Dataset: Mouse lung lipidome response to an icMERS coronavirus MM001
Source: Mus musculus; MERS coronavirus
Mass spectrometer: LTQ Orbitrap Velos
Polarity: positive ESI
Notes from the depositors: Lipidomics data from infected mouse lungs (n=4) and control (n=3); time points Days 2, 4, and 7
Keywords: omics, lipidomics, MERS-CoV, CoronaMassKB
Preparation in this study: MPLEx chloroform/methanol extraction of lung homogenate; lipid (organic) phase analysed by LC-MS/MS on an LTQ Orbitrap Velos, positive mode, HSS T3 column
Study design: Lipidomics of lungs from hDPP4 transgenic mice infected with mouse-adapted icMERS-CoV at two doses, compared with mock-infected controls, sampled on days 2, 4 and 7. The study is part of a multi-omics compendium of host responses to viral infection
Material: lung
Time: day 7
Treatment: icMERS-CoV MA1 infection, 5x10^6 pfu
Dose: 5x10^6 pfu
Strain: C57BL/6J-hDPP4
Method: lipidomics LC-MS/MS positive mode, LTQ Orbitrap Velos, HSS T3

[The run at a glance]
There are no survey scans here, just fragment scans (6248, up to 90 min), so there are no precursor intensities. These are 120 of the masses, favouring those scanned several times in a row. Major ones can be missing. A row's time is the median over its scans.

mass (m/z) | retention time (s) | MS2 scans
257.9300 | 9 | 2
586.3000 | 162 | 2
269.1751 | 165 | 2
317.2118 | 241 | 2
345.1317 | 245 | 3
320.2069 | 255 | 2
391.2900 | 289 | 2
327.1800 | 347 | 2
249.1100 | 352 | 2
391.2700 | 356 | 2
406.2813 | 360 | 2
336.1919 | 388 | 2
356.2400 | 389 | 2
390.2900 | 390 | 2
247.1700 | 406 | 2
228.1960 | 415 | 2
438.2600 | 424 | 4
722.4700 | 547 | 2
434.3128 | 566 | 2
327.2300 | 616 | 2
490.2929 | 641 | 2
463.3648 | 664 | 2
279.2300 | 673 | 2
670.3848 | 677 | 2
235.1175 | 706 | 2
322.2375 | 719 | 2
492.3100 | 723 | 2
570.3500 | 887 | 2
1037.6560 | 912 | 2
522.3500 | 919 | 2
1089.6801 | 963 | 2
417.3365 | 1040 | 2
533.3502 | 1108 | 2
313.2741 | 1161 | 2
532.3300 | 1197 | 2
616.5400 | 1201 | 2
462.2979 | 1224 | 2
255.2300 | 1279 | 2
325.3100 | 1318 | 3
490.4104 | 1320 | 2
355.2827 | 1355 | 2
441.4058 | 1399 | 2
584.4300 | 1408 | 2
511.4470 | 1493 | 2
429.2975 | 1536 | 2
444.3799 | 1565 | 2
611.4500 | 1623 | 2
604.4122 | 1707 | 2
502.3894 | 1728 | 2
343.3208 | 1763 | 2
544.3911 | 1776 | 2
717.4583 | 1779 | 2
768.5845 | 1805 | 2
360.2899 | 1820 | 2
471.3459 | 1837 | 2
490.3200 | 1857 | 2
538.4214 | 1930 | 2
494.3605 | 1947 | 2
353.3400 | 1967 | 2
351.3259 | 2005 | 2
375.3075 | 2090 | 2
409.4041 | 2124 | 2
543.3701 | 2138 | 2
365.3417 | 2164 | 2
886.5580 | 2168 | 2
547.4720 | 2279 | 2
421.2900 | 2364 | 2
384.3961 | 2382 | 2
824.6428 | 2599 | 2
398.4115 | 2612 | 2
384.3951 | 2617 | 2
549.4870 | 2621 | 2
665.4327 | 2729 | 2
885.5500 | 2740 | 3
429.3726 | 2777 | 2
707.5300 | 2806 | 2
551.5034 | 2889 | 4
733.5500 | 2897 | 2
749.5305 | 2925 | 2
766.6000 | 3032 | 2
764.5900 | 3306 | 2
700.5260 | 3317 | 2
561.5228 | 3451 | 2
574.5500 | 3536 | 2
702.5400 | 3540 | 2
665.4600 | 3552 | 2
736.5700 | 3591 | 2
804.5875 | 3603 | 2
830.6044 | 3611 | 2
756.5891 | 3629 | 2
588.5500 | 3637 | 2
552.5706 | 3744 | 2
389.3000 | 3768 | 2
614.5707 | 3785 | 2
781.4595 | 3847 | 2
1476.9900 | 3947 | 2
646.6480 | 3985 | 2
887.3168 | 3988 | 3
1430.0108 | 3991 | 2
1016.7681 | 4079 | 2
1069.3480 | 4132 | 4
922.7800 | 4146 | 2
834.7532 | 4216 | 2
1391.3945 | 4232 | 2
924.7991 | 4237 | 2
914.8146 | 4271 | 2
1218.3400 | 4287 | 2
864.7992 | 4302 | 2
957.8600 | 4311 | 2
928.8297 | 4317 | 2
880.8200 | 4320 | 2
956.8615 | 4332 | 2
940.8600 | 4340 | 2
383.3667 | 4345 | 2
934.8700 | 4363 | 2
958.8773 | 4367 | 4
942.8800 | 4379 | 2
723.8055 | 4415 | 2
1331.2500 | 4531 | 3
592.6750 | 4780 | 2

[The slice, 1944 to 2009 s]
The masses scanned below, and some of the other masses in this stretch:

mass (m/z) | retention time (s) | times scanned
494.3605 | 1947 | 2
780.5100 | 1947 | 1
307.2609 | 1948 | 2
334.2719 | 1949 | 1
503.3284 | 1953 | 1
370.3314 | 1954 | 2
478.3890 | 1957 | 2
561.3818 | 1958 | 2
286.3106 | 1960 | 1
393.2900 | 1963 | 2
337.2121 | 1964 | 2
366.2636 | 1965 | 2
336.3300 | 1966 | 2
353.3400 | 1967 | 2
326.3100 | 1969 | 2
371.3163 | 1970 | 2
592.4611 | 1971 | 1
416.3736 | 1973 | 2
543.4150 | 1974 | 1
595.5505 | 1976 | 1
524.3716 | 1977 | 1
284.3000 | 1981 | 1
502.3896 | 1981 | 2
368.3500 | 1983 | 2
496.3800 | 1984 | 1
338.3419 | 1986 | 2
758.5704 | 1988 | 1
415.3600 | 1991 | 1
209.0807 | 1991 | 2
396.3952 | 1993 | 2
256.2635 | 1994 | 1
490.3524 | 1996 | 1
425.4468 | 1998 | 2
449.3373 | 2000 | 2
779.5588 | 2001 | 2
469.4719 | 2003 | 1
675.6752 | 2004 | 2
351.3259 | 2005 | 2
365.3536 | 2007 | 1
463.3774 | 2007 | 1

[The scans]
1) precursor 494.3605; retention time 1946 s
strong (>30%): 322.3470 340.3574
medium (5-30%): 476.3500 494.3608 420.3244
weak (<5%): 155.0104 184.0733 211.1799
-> [M+H]+ of LPE O-20:1, C25H52NO6P.
Peak assignments:
  155.0104: C3H8O5P+
  322.3470: C22H44N+
  340.3574: C22H46NO+
  420.3244: C22H47NO4P+ (loss of C3H6O2)
  476.3500: C25H51NO5P+ (loss of H2O)
  494.3608: C25H53NO6P+ (precursor)

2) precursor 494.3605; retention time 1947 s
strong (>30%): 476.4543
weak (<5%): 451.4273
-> Ion formula C25H53NO6P+; adduct and structure open. This scan alone may not settle the call. Much of the strong signal is not assigned to this ion.

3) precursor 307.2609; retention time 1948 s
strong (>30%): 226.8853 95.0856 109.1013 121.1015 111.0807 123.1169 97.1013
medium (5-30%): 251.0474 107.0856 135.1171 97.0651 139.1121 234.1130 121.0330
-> By mass alone: 123.1169 C9H15+, 109.1013 C8H13+, 107.0856 C8H11+, 97.1013 C7H13+, 95.0856 C7H11+. No formula scored well. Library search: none.

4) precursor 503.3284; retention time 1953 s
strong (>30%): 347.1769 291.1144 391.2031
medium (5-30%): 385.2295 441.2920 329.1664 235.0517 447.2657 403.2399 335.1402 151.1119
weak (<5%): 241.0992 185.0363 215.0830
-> Ion C30H48O4P+, likely [M+H]+ of C30H47O4P; structure open.
Peak assignments:
  151.1119: C10H15O+
  235.0517: C12H12O3P+
  291.1144: C16H20O3P+
  335.1402: C18H24O4P+
  347.1769: C20H28O3P+
  391.2031: C22H32O4P+
  403.2399: C24H36O3P+
  447.2657: C26H40O4P+ (loss of C4H8)
Structure candidates for C30H47O4P [M+H]+, most likely first:
  bis(2,4-ditert-butylphenyl) 2-hydroxyethyl phosphite, CC(C)(C)c1ccc(OP(OCCO)Oc2ccc(C(C)(C)C)cc2C(C)(C)C)c(C(C)(C)C)c1, p=0.42
  not listed, p=0.58

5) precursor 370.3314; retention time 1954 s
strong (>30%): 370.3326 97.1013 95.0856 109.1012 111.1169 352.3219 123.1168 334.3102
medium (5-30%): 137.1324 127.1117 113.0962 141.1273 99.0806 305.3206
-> Ion C22H44NO3+, likely [M+H]+ of C22H43NO3; structure open.
Peak assignments:
  95.0856: C7H11+
  97.1013: C7H13+
  99.0806: C6H11O+
  109.1012: C8H13+
  111.1169: C8H15+
  113.0962: C7H13O+
  123.1168: C9H15+
  127.1117: C8H15O+
  137.1324: C10H17+
  141.1273: C9H17O+
  334.3102: C22H40NO+ (loss of 2 H2O)
  352.3219: C22H42NO2+ (loss of H2O)
  370.3326: C22H44NO3+ (precursor)

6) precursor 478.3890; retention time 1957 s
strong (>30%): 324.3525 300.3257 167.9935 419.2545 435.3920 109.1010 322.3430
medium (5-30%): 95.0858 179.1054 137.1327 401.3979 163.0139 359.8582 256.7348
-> By mass alone: 137.1327 C10H17+, 109.1010 C8H13+, 95.0858 C7H11+. No formula scored well. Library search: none.

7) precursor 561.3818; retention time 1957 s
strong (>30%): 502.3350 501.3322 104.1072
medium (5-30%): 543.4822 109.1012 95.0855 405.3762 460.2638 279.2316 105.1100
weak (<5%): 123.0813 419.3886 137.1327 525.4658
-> By mass alone: 109.1012 C8H13+, 104.1072 C5H14NO+, 95.0855 C7H11+. Often a marker: 104.1072 (choline); isomers are possible. No formula scored well. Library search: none.

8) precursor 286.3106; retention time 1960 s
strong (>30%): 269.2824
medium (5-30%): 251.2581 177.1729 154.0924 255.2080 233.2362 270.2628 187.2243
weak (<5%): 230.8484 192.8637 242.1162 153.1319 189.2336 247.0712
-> Ion formula probably C18H40NO+.
Peak assignments:
  269.2824: C18H37O+ (loss of NH3)

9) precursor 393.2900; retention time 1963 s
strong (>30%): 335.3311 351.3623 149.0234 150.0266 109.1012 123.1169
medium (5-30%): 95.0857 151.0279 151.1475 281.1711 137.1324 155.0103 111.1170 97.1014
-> By mass alone: 137.1324 C10H17+, 123.1169 C9H15+, 111.1170 C8H15+, 109.1012 C8H13+, 97.1014 C7H13+, 95.0857 C7H11+. No formula scored well. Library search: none.

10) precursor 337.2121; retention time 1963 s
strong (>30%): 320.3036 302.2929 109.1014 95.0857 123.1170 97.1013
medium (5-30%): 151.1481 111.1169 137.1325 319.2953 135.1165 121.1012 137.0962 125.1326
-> By mass alone: 151.1481 C11H19+, 137.1325 C10H17+, 135.1165 C10H15+, 125.1326 C9H17+, 123.1170 C9H15+, 121.1012 C9H13+, 111.1169 C8H15+, 109.1014 C8H13+, 97.1013 C7H13+, 95.0857 C7H11+. No formula scored well. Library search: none.

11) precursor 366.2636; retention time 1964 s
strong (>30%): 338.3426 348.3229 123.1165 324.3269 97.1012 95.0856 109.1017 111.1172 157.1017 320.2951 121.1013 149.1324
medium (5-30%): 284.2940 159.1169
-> Ion formula probably C21H36NO4+.

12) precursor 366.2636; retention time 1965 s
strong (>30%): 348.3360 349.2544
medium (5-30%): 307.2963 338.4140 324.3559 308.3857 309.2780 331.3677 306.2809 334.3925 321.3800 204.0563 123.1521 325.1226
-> Ion formula probably C21H36NO4+. Much of the strong signal is not assigned to this ion.

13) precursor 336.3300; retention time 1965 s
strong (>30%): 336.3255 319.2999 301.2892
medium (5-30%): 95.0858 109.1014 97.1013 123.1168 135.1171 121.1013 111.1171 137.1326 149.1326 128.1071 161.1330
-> By mass alone: 135.1171 C10H15+, 123.1168 C9H15+, 121.1013 C9H13+, 111.1171 C8H15+, 109.1014 C8H13+, 97.1013 C7H13+, 95.0858 C7H11+. No formula scored well. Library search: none.

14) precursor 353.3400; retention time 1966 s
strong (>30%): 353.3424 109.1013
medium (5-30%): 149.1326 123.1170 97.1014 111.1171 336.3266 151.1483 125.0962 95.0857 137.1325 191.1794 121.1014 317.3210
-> Ion C23H45O2+, likely [M+H]+ of C23H44O2; structure open.
Peak assignments:
  95.0857: C7H11+
  97.1014: C7H13+
  109.1013: C8H13+
  111.1171: C8H15+
  121.1014: C9H13+
  123.1170: C9H15+
  125.0962: C8H13O+
  137.1325: C10H17+
  149.1326: C11H17+
  151.1483: C11H19+
  191.1794: C14H23+
  317.3210: C23H41+ (loss of 2 H2O)
  353.3424: C23H45O2+ (precursor)

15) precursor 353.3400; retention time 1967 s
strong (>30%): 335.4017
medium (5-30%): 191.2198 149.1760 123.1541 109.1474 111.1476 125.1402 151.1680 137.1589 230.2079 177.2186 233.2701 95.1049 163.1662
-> Ion formula C23H45O2+; adduct and structure open. This scan alone may not settle the call. Much of the strong signal is not assigned to this ion.

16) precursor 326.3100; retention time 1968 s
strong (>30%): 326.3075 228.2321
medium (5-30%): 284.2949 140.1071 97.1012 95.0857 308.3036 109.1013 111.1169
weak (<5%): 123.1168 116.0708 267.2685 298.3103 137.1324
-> By mass alone: 123.1168 C9H15+, 116.0708 C5H10NO2+, 111.1169 C8H15+, 109.1013 C8H13+, 97.1012 C7H13+, 95.0857 C7H11+. No formula scored well. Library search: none.

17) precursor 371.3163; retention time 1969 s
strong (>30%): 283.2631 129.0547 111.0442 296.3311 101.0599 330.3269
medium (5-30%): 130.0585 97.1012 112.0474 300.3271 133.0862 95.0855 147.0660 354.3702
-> Ion C22H43O4+, likely [M+H]+ of C22H42O4; structure open.
Peak assignments:
  95.0855: C7H11+
  97.1012: C7H13+
  101.0599: C5H9O2+
  111.0442: C6H7O2+
  129.0547: C6H9O3+
  147.0660: C6H11O4+
  283.2631: C18H35O2+ (loss of C4H8O2)

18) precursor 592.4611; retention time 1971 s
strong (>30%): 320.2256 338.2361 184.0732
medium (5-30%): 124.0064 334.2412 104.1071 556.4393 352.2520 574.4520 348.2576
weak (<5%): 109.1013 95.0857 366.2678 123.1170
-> Neutral losses: H2O to 574.4520, 2 H2O to 556.4393. Candidate ion formulas, none certain: C32H66NO6S+, score 0.76. If right, neutral C32H65NO6S, [M+H]+. Under C32H66NO6S+: assigned ions: 574.4520 C32H64NO5S+, 556.4393 C32H62NO4S+, 352.2520 C17H38NO4S+, 348.2576 C18H38NO3S+, 338.2361 C16H36NO4S+, 334.2412 C17H36NO3S+, 320.2256 C16H34NO3S+, 124.0064 C2H6NO3S+, 104.1071 C5H14NO+. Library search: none.

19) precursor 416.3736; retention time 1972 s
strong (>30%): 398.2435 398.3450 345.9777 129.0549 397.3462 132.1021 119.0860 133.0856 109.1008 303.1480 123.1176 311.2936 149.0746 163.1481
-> Ion formula probably C24H50NO4+. This scan alone may not settle the call.

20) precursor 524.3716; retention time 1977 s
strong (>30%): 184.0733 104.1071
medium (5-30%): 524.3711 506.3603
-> lysophosphatidylcholine; LPC 18:0; C26H54NO7P; [M+H]+.
Peak assignments:
  104.1071: C5H14NO+
  184.0733: C5H15NO4P+
  506.3603: C26H53NO6P+ (loss of H2O)
  524.3711: C26H55NO7P+ (precursor)

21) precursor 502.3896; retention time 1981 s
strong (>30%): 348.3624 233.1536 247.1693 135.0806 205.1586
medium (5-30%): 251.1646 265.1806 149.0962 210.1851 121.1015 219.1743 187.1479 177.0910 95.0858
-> Candidate ion formulas, none certain: C31H52NO4+, score 0.71; C28H56NO4S+, score 0.18. Under C31H52NO4+: fragment formulas: 348.3624 C24H46N+, 265.1806 C16H25O3+, 251.1646 C15H23O3+, 247.1693 C16H23O2+, 233.1536 C15H21O2+, 219.1743 C15H23O+, 210.1851 C13H24NO+, 205.1586 C14H21O+, 187.1479 C14H19+, 177.0910 C11H13O2+, 149.0962 C10H13O+, 135.0806 C9H11O+, 121.1015 C9H13+, 95.0858 C7H11+. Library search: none.

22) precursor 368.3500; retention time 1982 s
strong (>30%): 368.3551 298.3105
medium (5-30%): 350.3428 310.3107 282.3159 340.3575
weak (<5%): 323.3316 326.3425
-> Formula C23H45NO2 ([M+H]+), rings plus double bonds: 2. No structure assigned.
Peak assignments:
  282.3159: C19H40N+ (loss of C4H6O2)
  298.3105: C19H40NO+ (loss of C4H6O)
  310.3107: C20H40NO+ (loss of C3H6O)
  323.3316: C22H43O+ (loss of CH3NO)
  326.3425: C21H44NO+ (loss of C2H2O)
  340.3575: C22H46NO+ (loss of CO)
  350.3428: C23H44NO+ (loss of H2O)
  368.3551: C23H46NO2+ (precursor)

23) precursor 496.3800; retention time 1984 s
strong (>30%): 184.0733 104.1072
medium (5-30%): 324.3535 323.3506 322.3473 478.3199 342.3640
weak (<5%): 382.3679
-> Ion formula probably C25H55NO6P+.
Peak assignments:
  104.1072: C5H14NO+
  184.0733: C5H15NO4P+
  322.3473: C22H44N+
Structure candidates for C25H54NO6P [M+H]+, most likely first:
  1-O-hexadecyl-2-C-methyl-3-phosphatidylcholine, CCCCCCCCCCCCCCCCOCC(C)(O)COP(=O)([O-])OCC[N+](C)(C)C, p=0.09
  not listed, p=0.91

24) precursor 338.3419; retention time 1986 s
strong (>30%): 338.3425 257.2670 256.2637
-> Ion C22H44NO+, likely [M+H]+ of C22H43NO; structure open.

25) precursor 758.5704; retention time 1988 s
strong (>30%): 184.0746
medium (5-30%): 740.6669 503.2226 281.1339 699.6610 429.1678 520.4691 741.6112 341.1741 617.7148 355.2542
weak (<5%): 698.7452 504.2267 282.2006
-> phosphatidylcholine; PC 34:2; C42H80NO8P; [M+H]+.
Peak assignments:
  281.1339: C22H17+
  520.4691: C33H62NO3+

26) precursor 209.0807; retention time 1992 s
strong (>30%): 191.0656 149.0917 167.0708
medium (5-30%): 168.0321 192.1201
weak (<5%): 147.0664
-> Ion formula probably C11H13O4+. Much of the strong signal is not assigned to this ion.

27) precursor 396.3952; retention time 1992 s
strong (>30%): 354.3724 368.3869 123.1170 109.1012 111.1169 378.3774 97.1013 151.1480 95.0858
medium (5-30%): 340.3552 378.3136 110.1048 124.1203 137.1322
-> By mass alone: 151.1480 C11H19+, 137.1322 C10H17+, 123.1170 C9H15+, 111.1169 C8H15+, 109.1012 C8H13+, 97.1013 C7H13+, 95.0858 C7H11+. Candidate ion formulas, none certain: C24H50N3O+, score 0.15. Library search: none.

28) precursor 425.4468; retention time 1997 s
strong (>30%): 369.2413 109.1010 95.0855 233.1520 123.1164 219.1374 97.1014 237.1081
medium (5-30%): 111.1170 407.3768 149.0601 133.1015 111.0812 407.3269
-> By mass alone: 133.1015 C10H13+, 123.1164 C9H15+, 111.1170 C8H15+, 111.0812 C7H11O+, 109.1010 C8H13+, 97.1014 C7H13+, 95.0855 C7H11+. No formula scored well. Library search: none.

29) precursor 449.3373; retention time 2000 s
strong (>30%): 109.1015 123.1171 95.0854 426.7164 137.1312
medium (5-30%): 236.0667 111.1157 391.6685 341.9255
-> By mass alone: 123.1171 C9H15+, 111.1157 C8H15+, 109.1015 C8H13+, 95.0854 C7H11+. Candidate ion formulas, none certain: C24H50O5P+, score 0.11. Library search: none.

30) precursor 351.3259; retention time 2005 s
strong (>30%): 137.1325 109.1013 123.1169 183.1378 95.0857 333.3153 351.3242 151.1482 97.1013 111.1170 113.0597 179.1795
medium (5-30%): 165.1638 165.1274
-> Ion formula C23H43O2+; adduct and structure open.
Peak assignments:
  95.0857: C7H11+
  97.1013: C7H13+
  109.1013: C8H13+
  111.1170: C8H15+
  113.0597: C6H9O2+
  123.1169: C9H15+
  137.1325: C10H17+
  151.1482: C11H19+
  165.1274: C11H17O+
  165.1638: C12H21+
  179.1795: C13H23+
  183.1378: C11H19O2+
  333.3153: C23H41O+ (loss of H2O)
  351.3242: C23H43O2+ (precursor)

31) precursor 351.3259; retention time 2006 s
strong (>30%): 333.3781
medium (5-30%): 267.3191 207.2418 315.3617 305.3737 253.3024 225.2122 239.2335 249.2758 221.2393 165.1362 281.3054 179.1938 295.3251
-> Ion formula C23H43O2+; adduct and structure open. This scan alone may not settle the call. Much of the strong signal is not assigned to this ion.

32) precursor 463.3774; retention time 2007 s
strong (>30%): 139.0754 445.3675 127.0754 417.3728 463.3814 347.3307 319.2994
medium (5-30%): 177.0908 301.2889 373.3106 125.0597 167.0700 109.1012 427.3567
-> Ion formula C29H51O4+; adduct and structure open.
Peak assignments:
  109.1012: C8H13+
  125.0597: C7H9O2+
  127.0754: C7H11O2+
  139.0754: C8H11O2+
  167.0700: C9H11O3+
  177.0908: C11H13O2+
  301.2889: C22H37+
  319.2994: C22H39O+
  347.3307: C24H43O+
  373.3106: C25H41O2+ (loss of C4H10O2)
  417.3728: C28H49O2+ (loss of CH2O2)
  427.3567: C29H47O2+ (loss of 2 H2O)
  445.3675: C29H49O3+ (loss of H2O)
  463.3814: C29H51O4+ (precursor)

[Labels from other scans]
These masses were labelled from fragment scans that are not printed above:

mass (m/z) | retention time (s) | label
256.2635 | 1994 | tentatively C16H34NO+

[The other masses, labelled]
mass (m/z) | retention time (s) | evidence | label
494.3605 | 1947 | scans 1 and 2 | LPE O-20:1, C25H52NO6P [M+H]+
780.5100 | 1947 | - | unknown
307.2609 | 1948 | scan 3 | unknown
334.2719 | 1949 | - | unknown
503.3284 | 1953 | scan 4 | probably C30H47O4P [M+H]+
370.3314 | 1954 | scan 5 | probably C22H43NO3 [M+H]+
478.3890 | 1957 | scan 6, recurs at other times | unknown (perhaps background, or a peak's tail)
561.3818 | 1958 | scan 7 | unknown
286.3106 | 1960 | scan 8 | tentatively C18H40NO+
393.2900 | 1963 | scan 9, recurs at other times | unknown (perhaps background, or a peak's tail)
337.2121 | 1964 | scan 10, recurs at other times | unknown (perhaps background, or a peak's tail)
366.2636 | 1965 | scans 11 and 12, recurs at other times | tentatively C21H36NO4+ (perhaps background, or a peak's tail)
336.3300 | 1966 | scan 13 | unknown
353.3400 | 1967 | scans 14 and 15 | probably C23H44O2 [M+H]+
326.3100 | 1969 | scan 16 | unknown
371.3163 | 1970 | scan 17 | probably C22H42O4 [M+H]+
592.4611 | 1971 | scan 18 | unknown
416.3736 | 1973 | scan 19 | tentatively C24H50NO4+
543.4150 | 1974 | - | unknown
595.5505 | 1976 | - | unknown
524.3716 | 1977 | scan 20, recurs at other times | LPC 18:0, C26H54NO7P [M+H]+ (perhaps background, or a peak's tail)
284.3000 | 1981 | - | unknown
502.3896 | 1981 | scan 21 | unknown
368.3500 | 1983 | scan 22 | probably C23H45NO2 [M+H]+
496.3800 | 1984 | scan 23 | tentatively C25H55NO6P+
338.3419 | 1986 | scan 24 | probably C22H43NO [M+H]+
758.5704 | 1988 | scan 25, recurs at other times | PC 34:2, C42H80NO8P [M+H]+ (perhaps background, or a peak's tail)
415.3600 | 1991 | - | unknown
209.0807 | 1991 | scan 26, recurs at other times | tentatively C11H13O4+ (the spectrum may be mixed) (perhaps background, or a peak's tail)
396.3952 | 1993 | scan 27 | unknown
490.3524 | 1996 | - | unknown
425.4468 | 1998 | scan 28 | unknown
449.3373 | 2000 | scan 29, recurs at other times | unknown (perhaps background, or a peak's tail)
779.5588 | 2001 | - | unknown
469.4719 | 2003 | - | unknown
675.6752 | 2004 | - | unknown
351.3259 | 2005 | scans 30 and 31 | C23H43O2+
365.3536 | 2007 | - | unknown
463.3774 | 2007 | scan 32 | C29H51O4+